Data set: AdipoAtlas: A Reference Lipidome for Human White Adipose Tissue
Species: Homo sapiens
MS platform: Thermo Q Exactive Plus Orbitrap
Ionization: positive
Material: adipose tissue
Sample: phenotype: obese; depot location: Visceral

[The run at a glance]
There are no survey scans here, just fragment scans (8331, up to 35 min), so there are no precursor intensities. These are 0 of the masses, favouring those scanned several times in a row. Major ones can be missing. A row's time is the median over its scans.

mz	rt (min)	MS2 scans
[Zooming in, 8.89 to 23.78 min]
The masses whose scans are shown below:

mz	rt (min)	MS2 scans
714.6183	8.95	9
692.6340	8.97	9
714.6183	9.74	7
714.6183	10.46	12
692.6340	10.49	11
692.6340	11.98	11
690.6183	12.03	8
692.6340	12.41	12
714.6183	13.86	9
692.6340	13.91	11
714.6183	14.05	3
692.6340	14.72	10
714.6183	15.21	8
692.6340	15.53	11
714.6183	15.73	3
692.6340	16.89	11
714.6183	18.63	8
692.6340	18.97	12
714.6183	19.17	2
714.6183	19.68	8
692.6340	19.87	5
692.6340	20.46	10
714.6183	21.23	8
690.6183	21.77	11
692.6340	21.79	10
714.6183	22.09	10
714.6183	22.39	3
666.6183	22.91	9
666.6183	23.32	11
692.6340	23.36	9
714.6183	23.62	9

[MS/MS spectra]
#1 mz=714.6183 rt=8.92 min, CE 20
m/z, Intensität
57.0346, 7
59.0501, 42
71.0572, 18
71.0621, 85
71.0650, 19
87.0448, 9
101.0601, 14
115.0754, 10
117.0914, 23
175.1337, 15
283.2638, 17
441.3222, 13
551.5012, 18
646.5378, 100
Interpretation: Best ion formula, uncertain: C47H81NNaO2+. This ion alone may not settle the call. Some main peaks are unassigned, so the spectrum may be mixed.

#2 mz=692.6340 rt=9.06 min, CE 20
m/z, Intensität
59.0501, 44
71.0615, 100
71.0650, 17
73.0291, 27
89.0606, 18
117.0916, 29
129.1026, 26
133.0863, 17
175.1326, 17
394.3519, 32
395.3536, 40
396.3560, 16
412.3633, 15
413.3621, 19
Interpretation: Best ion formula, uncertain: C47H82NO2+. A better scan would help confirm this. Some main peaks are unassigned, so the spectrum may be mixed.

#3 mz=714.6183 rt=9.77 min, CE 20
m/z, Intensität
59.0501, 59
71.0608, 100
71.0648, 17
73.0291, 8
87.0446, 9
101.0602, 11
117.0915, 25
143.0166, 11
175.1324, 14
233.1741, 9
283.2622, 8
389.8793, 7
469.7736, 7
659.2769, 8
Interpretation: Best ion formula, uncertain: C47H81NNaO2+. This ion alone may not settle the call.

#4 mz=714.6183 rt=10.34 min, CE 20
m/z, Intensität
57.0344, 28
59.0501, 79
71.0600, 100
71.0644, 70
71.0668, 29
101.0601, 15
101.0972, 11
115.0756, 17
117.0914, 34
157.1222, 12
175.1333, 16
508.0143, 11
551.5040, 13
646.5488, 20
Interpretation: Best ion formula, uncertain: C47H81NNaO2+. This ion alone may not settle the call.
Peak assignments: 57.0344 = C3H5O+; 59.0501 = C3H7O+; 101.0601 = C5H9O2+; 101.0972 = C6H13O+; 115.0756 = C6H11O2+; 117.0914 = C6H13O2+; 646.5488 = C42H73NNaO2+ (loss of C5H8)

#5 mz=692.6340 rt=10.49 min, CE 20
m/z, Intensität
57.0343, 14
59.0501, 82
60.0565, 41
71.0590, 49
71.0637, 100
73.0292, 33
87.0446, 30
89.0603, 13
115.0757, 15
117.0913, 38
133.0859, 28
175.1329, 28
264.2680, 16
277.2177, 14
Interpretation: Best ion formula, uncertain: C47H82NO2+. A better scan would help confirm this.
Peak assignments: 57.0343 = C3H5O+; 59.0501 = C3H7O+; 73.0292 = C3H5O2+; 87.0446 = C4H7O2+; 115.0757 = C6H11O2+; 117.0913 = C6H13O2+; 264.2680 = C18H34N+; 277.2177 = C18H29O2+

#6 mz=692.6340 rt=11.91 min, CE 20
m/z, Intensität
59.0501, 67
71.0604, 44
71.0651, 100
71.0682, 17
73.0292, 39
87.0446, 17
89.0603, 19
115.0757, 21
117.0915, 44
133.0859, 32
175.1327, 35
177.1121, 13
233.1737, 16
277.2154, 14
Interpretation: Best ion formula, uncertain: C47H82NO2+. A better scan would help confirm this.

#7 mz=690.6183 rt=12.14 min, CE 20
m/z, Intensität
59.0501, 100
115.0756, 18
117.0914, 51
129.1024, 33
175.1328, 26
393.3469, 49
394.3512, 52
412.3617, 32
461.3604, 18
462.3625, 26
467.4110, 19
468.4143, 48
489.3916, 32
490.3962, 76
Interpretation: Best ion formula, uncertain: C47H80NO2+.

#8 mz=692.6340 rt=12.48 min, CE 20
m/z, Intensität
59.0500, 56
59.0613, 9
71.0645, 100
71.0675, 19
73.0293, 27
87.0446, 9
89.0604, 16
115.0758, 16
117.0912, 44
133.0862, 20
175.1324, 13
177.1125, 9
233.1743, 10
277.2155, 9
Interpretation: Best ion formula, uncertain: C47H82NO2+. A better scan would help confirm this.
Peak assignments: 59.0500 = C3H7O+; 73.0293 = C3H5O2+; 87.0446 = C4H7O2+; 115.0758 = C6H11O2+; 117.0912 = C6H13O2+; 277.2155 = C18H29O2+

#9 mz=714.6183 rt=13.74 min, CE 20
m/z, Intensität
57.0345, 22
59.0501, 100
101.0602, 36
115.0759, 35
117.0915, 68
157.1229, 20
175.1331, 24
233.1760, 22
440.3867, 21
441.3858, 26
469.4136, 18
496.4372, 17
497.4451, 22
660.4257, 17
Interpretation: Best ion formula, uncertain: C47H81NNaO2+. This ion alone may not settle the call.
Peak assignments: 57.0345 = C3H5O+; 59.0501 = C3H7O+; 101.0602 = C5H9O2+; 115.0759 = C6H11O2+; 117.0915 = C6H13O2+

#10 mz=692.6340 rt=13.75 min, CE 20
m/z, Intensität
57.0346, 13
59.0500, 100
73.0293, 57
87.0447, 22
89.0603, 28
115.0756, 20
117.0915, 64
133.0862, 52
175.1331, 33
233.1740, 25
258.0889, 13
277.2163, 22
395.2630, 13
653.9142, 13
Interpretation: Best ion formula, uncertain: C47H82NO2+.
Structure candidates for C47H78O2 [M+NH4]+, most likely first: CCCCCC=CCC=CCC=CCCCCC(=O)OC1CCC2(C)C(=CCC3C2CCC2(C)C(C(C)CCC(CC)C(C)C)CCC32)C1 0.06; CCCCCC=CCC=CCC=CCC=CCCCC(=O)OC1CCC2(C)C(CCC3C2CCC2(C)C(C(C)CCCC(C)C)CCC32)C1 0.05; not listed 0.89
Peak assignments: 57.0346 = C3H5O+; 59.0500 = C3H7O+; 73.0293 = C3H5O2+; 87.0447 = C4H7O2+; 115.0756 = C6H11O2+; 117.0915 = C6H13O2+; 277.2163 = C18H29O2+

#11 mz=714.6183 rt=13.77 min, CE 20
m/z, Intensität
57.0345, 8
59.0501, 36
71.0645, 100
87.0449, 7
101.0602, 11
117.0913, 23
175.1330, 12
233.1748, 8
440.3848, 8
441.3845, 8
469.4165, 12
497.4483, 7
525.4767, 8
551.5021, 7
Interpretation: Best ion formula, uncertain: C47H81NNaO2+. This ion alone may not settle the call. Some main peaks are unassigned, so the spectrum may be mixed.

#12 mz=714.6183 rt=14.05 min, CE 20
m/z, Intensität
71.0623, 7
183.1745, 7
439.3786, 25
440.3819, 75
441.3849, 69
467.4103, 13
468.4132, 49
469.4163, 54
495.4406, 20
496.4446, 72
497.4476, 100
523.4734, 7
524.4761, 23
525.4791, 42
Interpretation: Best ion formula, uncertain: C47H81NNaO2+. This ion alone may not settle the call.
Peak assignments: 183.1745 = C12H23O+; 440.3819 = C28H51NNaO+; 468.4132 = C30H55NNaO+; 496.4446 = C32H59NNaO+; 524.4761 = C34H63NNaO+

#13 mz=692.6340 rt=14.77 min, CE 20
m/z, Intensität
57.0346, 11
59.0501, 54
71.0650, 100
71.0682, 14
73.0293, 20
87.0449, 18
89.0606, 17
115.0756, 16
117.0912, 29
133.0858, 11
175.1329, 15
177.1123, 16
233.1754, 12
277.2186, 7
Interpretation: Best ion formula, uncertain: C47H82NO2+. A better scan would help confirm this.
Peak assignments: 57.0346 = C3H5O+; 59.0501 = C3H7O+; 73.0293 = C3H5O2+; 87.0449 = C4H7O2+; 115.0756 = C6H11O2+; 117.0912 = C6H13O2+; 277.2186 = C18H29O2+

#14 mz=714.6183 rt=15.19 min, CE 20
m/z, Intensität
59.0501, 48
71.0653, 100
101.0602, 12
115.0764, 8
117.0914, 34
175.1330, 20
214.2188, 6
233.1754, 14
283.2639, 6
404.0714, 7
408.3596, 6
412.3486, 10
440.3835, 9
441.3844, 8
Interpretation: Best ion formula, uncertain: C47H81NNaO2+. This ion alone may not settle the call.
Peak assignments: 59.0501 = C3H7O+; 101.0602 = C5H9O2+; 115.0764 = C6H11O2+; 117.0914 = C6H13O2+; 283.2639 = C18H35O2+; 440.3835 = C28H51NNaO+

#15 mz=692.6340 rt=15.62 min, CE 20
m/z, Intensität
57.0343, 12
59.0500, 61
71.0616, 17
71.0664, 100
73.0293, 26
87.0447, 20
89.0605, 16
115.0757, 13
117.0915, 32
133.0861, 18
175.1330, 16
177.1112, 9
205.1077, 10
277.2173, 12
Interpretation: Best ion formula, uncertain: C47H82NO2+. A better scan would help confirm this.
Peak assignments: 57.0343 = C3H5O+; 59.0500 = C3H7O+; 73.0293 = C3H5O2+; 87.0447 = C4H7O2+; 115.0757 = C6H11O2+; 117.0915 = C6H13O2+; 277.2173 = C18H29O2+

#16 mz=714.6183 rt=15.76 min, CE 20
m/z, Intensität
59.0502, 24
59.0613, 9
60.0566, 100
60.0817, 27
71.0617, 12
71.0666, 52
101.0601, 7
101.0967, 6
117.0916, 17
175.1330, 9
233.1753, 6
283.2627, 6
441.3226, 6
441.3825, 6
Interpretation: Best ion formula, uncertain: C47H81NNaO2+. This ion alone may not settle the call.
Peak assignments: 59.0502 = C3H7O+; 60.0817 = C3H10N+; 101.0601 = C5H9O2+; 101.0967 = C6H13O+; 117.0916 = C6H13O2+; 283.2627 = C18H35O2+

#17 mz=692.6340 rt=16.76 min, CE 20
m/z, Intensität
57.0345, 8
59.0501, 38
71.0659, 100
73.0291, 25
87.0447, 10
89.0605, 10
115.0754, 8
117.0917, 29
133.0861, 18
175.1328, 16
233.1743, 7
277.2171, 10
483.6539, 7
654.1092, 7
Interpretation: Best ion formula, uncertain: C47H82NO2+. A better scan would help confirm this. Some main peaks are unassigned, so the spectrum may be mixed.

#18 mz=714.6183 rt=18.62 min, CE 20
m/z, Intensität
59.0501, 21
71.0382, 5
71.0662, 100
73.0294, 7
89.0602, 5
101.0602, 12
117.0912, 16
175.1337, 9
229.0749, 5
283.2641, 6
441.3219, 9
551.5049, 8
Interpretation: Best ion formula, uncertain: C47H81NNaO2+. This ion alone may not settle the call. Some main peaks are unassigned, so the spectrum may be mixed.

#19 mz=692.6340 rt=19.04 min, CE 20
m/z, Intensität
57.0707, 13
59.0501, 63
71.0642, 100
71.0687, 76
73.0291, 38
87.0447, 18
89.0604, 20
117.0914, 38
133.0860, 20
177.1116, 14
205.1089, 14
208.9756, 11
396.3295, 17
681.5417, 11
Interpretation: Best ion formula, uncertain: C47H82NO2+. A better scan would help confirm this. Some main peaks are unassigned, so the spectrum may be mixed.

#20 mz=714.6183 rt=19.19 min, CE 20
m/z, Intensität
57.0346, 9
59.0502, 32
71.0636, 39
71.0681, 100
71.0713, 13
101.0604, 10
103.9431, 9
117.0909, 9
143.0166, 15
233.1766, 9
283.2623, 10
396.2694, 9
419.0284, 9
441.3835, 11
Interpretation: Best ion formula, uncertain: C47H81NNaO2+. This ion alone may not settle the call. Some main peaks are unassigned, so the spectrum may be mixed.

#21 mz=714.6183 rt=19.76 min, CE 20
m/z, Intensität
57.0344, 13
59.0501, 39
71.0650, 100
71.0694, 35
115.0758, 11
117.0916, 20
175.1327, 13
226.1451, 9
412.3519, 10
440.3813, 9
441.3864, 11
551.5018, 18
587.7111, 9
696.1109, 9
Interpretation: Best ion formula, uncertain: C47H81NNaO2+. This ion alone may not settle the call. Some main peaks are unassigned, so the spectrum may be mixed.

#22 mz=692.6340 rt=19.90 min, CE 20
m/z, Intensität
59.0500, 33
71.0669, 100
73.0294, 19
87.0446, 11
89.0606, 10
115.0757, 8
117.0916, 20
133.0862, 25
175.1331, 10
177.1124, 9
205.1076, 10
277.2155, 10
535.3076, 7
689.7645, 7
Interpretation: Best ion formula, uncertain: C47H82NO2+. A better scan would help confirm this. Some main peaks are unassigned, so the spectrum may be mixed.

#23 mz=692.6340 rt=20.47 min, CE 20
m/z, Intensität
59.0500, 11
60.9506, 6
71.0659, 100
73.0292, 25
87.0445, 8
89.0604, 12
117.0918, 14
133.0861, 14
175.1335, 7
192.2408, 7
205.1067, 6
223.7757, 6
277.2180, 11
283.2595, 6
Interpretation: Best ion formula, uncertain: C47H82NO2+. A better scan would help confirm this. Some main peaks are unassigned, so the spectrum may be mixed.

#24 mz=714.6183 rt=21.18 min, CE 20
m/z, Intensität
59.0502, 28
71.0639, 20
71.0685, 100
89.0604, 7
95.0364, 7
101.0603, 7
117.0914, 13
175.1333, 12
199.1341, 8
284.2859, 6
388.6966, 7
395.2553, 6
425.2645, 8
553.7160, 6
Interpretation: Best ion formula, uncertain: C49H80NO2+. A better scan would help confirm this. Some main peaks are unassigned, so the spectrum may be mixed.

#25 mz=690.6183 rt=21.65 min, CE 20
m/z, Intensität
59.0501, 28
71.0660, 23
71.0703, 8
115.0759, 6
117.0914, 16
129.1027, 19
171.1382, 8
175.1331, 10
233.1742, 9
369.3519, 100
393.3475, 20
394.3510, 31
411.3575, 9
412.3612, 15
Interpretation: Likely the lipid CE 20:4 (C47H76O2, [M+NH4]+).
Peak assignments: 59.0501 = C3H7O+; 115.0759 = C6H11O2+; 117.0914 = C6H13O2+; 171.1382 = C10H19O2+; 369.3519 = C27H45+; 412.3612 = C28H46NO+

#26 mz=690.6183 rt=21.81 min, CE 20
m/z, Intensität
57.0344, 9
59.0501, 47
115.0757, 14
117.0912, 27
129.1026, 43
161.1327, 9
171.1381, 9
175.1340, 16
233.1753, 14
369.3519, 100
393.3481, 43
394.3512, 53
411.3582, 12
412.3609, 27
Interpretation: Ion formula C47H80NO2+; adduct and structure open.
Peak assignments: 57.0344 = C3H5O+; 59.0501 = C3H7O+; 115.0757 = C6H11O2+; 117.0912 = C6H13O2+; 161.1327 = C12H17+; 171.1381 = C10H19O2+; 369.3519 = C27H45+; 393.3481 = C29H45+; 411.3582 = C29H47O+; 412.3609 = C28H46NO+

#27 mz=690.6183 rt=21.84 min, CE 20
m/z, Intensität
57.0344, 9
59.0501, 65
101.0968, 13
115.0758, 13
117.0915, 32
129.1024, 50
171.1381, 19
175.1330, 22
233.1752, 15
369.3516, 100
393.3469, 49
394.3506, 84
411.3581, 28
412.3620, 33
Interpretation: Ion formula C47H80NO2+; adduct and structure open.
Peak assignments: 57.0344 = C3H5O+; 59.0501 = C3H7O+; 101.0968 = C6H13O+; 115.0758 = C6H11O2+; 117.0915 = C6H13O2+; 171.1381 = C10H19O2+; 369.3516 = C27H45+; 394.3506 = C28H44N+; 411.3581 = C29H47O+

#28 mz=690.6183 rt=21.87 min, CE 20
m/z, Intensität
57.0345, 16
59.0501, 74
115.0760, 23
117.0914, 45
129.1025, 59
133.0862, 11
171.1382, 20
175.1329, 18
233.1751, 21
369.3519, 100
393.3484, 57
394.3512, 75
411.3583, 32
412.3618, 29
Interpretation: Ion formula C47H80NO2+; adduct and structure open. Likely class: Steroids and steroid derivatives.
Peak assignments: 57.0345 = C3H5O+; 59.0501 = C3H7O+; 115.0760 = C6H11O2+; 117.0914 = C6H13O2+; 171.1382 = C10H19O2+; 369.3519 = C27H45+; 393.3484 = C29H45+; 411.3583 = C29H47O+

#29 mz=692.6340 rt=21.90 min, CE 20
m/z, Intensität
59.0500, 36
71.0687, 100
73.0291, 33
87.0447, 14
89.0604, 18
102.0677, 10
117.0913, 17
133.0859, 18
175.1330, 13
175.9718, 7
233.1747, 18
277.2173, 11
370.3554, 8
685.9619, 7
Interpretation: Best ion formula, uncertain: C47H82NO2+. A better scan would help confirm this.

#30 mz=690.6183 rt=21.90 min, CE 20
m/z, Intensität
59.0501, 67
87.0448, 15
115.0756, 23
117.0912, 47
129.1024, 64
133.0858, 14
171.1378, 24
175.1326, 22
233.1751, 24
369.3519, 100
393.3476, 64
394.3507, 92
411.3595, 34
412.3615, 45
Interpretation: Ion formula C47H80NO2+; adduct and structure open.
Peak assignments: 59.0501 = C3H7O+; 87.0448 = C4H7O2+; 115.0756 = C6H11O2+; 117.0912 = C6H13O2+; 171.1378 = C10H19O2+; 369.3519 = C27H45+; 394.3507 = C28H44N+; 411.3595 = C29H47O+

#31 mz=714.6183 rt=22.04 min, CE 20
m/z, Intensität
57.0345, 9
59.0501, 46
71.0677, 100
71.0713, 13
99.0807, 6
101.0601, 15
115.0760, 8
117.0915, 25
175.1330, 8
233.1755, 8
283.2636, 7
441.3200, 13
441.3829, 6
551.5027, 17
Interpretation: Best ion formula, uncertain: C47H81NNaO2+. This ion alone may not settle the call. Some main peaks are unassigned, so the spectrum may be mixed.

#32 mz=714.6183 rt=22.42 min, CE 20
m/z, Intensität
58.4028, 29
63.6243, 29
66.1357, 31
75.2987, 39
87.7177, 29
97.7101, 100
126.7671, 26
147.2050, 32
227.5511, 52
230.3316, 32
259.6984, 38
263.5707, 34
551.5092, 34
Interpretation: Best ion formula, uncertain: C47H81NNaO2+. This ion alone may not settle the call. Some main peaks are unassigned, so the spectrum may be mixed.

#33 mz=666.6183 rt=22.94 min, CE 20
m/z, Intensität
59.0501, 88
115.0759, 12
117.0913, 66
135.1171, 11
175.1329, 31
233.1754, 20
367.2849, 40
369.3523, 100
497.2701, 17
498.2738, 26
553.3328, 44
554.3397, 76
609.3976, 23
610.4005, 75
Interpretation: Ion formula C45H80NO2+; adduct and structure open. Likely class: Steroids and steroid derivatives.
Peak assignments: 59.0501 = C3H7O+; 115.0759 = C6H11O2+; 117.0913 = C6H13O2+; 135.1171 = C10H15+; 369.3523 = C27H45+

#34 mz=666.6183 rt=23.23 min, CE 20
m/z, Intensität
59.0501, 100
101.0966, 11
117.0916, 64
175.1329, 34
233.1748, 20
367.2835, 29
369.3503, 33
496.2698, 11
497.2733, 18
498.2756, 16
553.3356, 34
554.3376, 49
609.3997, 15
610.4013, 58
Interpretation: Ion formula C45H80NO2+; adduct and structure open. A better scan would help confirm this.

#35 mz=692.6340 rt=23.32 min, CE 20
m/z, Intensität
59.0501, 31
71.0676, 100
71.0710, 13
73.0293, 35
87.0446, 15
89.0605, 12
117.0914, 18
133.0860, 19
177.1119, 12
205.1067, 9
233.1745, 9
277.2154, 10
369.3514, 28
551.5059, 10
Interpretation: Best ion formula, uncertain: C47H82NO2+. A better scan would help confirm this.
Peak assignments: 59.0501 = C3H7O+; 73.0293 = C3H5O2+; 87.0446 = C4H7O2+; 117.0914 = C6H13O2+; 277.2154 = C18H29O2+; 369.3514 = C27H45+

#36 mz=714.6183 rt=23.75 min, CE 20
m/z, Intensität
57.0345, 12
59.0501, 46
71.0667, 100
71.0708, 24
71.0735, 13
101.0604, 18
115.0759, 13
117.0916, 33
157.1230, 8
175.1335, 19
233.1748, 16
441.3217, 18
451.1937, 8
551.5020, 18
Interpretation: Best ion formula, uncertain: C47H81NNaO2+. This ion alone may not settle the call.
Peak assignments: 57.0345 = C3H5O+; 59.0501 = C3H7O+; 101.0604 = C5H9O2+; 115.0759 = C6H11O2+; 117.0916 = C6H13O2+

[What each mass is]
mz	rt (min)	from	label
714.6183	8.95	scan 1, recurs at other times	tentatively C47H81NNaO2+ (the spectrum may be mixed) (perhaps background, or a peak's tail)
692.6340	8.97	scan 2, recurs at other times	tentatively C47H82NO2+ (the spectrum may be mixed) (perhaps background, or a peak's tail)
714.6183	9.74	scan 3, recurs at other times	tentatively C47H81NNaO2+ (perhaps background, or a peak's tail)
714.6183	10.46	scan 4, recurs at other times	tentatively C47H81NNaO2+ (perhaps background, or a peak's tail)
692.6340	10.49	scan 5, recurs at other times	tentatively C47H82NO2+ (perhaps background, or a peak's tail)
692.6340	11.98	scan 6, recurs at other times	tentatively C47H82NO2+ (perhaps background, or a peak's tail)
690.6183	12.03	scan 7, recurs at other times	tentatively C47H80NO2+ (perhaps background, or a peak's tail)
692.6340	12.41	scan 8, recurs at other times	tentatively C47H82NO2+ (perhaps background, or a peak's tail)
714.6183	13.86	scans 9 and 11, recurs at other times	tentatively C47H81NNaO2+ (perhaps background, or a peak's tail)
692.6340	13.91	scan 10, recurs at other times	tentatively C47H82NO2+ (perhaps background, or a peak's tail)
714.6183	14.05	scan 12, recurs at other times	tentatively C47H81NNaO2+ (perhaps background, or a peak's tail)
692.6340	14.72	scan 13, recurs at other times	tentatively C47H82NO2+ (perhaps background, or a peak's tail)
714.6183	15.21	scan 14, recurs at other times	tentatively C47H81NNaO2+ (perhaps background, or a peak's tail)
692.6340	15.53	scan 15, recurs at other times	tentatively C47H82NO2+ (perhaps background, or a peak's tail)
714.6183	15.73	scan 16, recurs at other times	tentatively C47H81NNaO2+ (perhaps background, or a peak's tail)
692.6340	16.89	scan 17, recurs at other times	tentatively C47H82NO2+ (the spectrum may be mixed) (perhaps background, or a peak's tail)
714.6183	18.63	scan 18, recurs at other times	tentatively C47H81NNaO2+ (the spectrum may be mixed) (perhaps background, or a peak's tail)
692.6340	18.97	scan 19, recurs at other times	tentatively C47H82NO2+ (the spectrum may be mixed) (perhaps background, or a peak's tail)
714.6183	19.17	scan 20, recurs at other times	tentatively C47H81NNaO2+ (the spectrum may be mixed) (perhaps background, or a peak's tail)
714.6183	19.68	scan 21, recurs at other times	tentatively C47H81NNaO2+ (the spectrum may be mixed) (perhaps background, or a peak's tail)
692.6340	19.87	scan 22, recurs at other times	tentatively C47H82NO2+ (the spectrum may be mixed) (perhaps background, or a peak's tail)
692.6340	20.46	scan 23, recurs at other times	tentatively C47H82NO2+ (the spectrum may be mixed) (perhaps background, or a peak's tail)
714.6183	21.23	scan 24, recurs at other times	tentatively C49H80NO2+ (the spectrum may be mixed) (perhaps background, or a peak's tail)
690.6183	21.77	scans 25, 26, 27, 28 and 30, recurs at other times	likely CE 20:4, C47H76O2 [M+NH4]+ (perhaps background, or a peak's tail)
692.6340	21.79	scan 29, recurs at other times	tentatively C47H82NO2+ (perhaps background, or a peak's tail)
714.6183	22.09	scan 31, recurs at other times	tentatively C47H81NNaO2+ (the spectrum may be mixed) (perhaps background, or a peak's tail)
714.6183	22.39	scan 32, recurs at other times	tentatively C47H81NNaO2+ (the spectrum may be mixed) (perhaps background, or a peak's tail)
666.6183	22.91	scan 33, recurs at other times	C45H80NO2+ (perhaps background, or a peak's tail)
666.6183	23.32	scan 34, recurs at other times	probably C45H80NO2+ (perhaps background, or a peak's tail)
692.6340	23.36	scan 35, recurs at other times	tentatively C47H82NO2+ (perhaps background, or a peak's tail)
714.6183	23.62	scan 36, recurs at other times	tentatively C47H81NNaO2+ (perhaps background, or a peak's tail)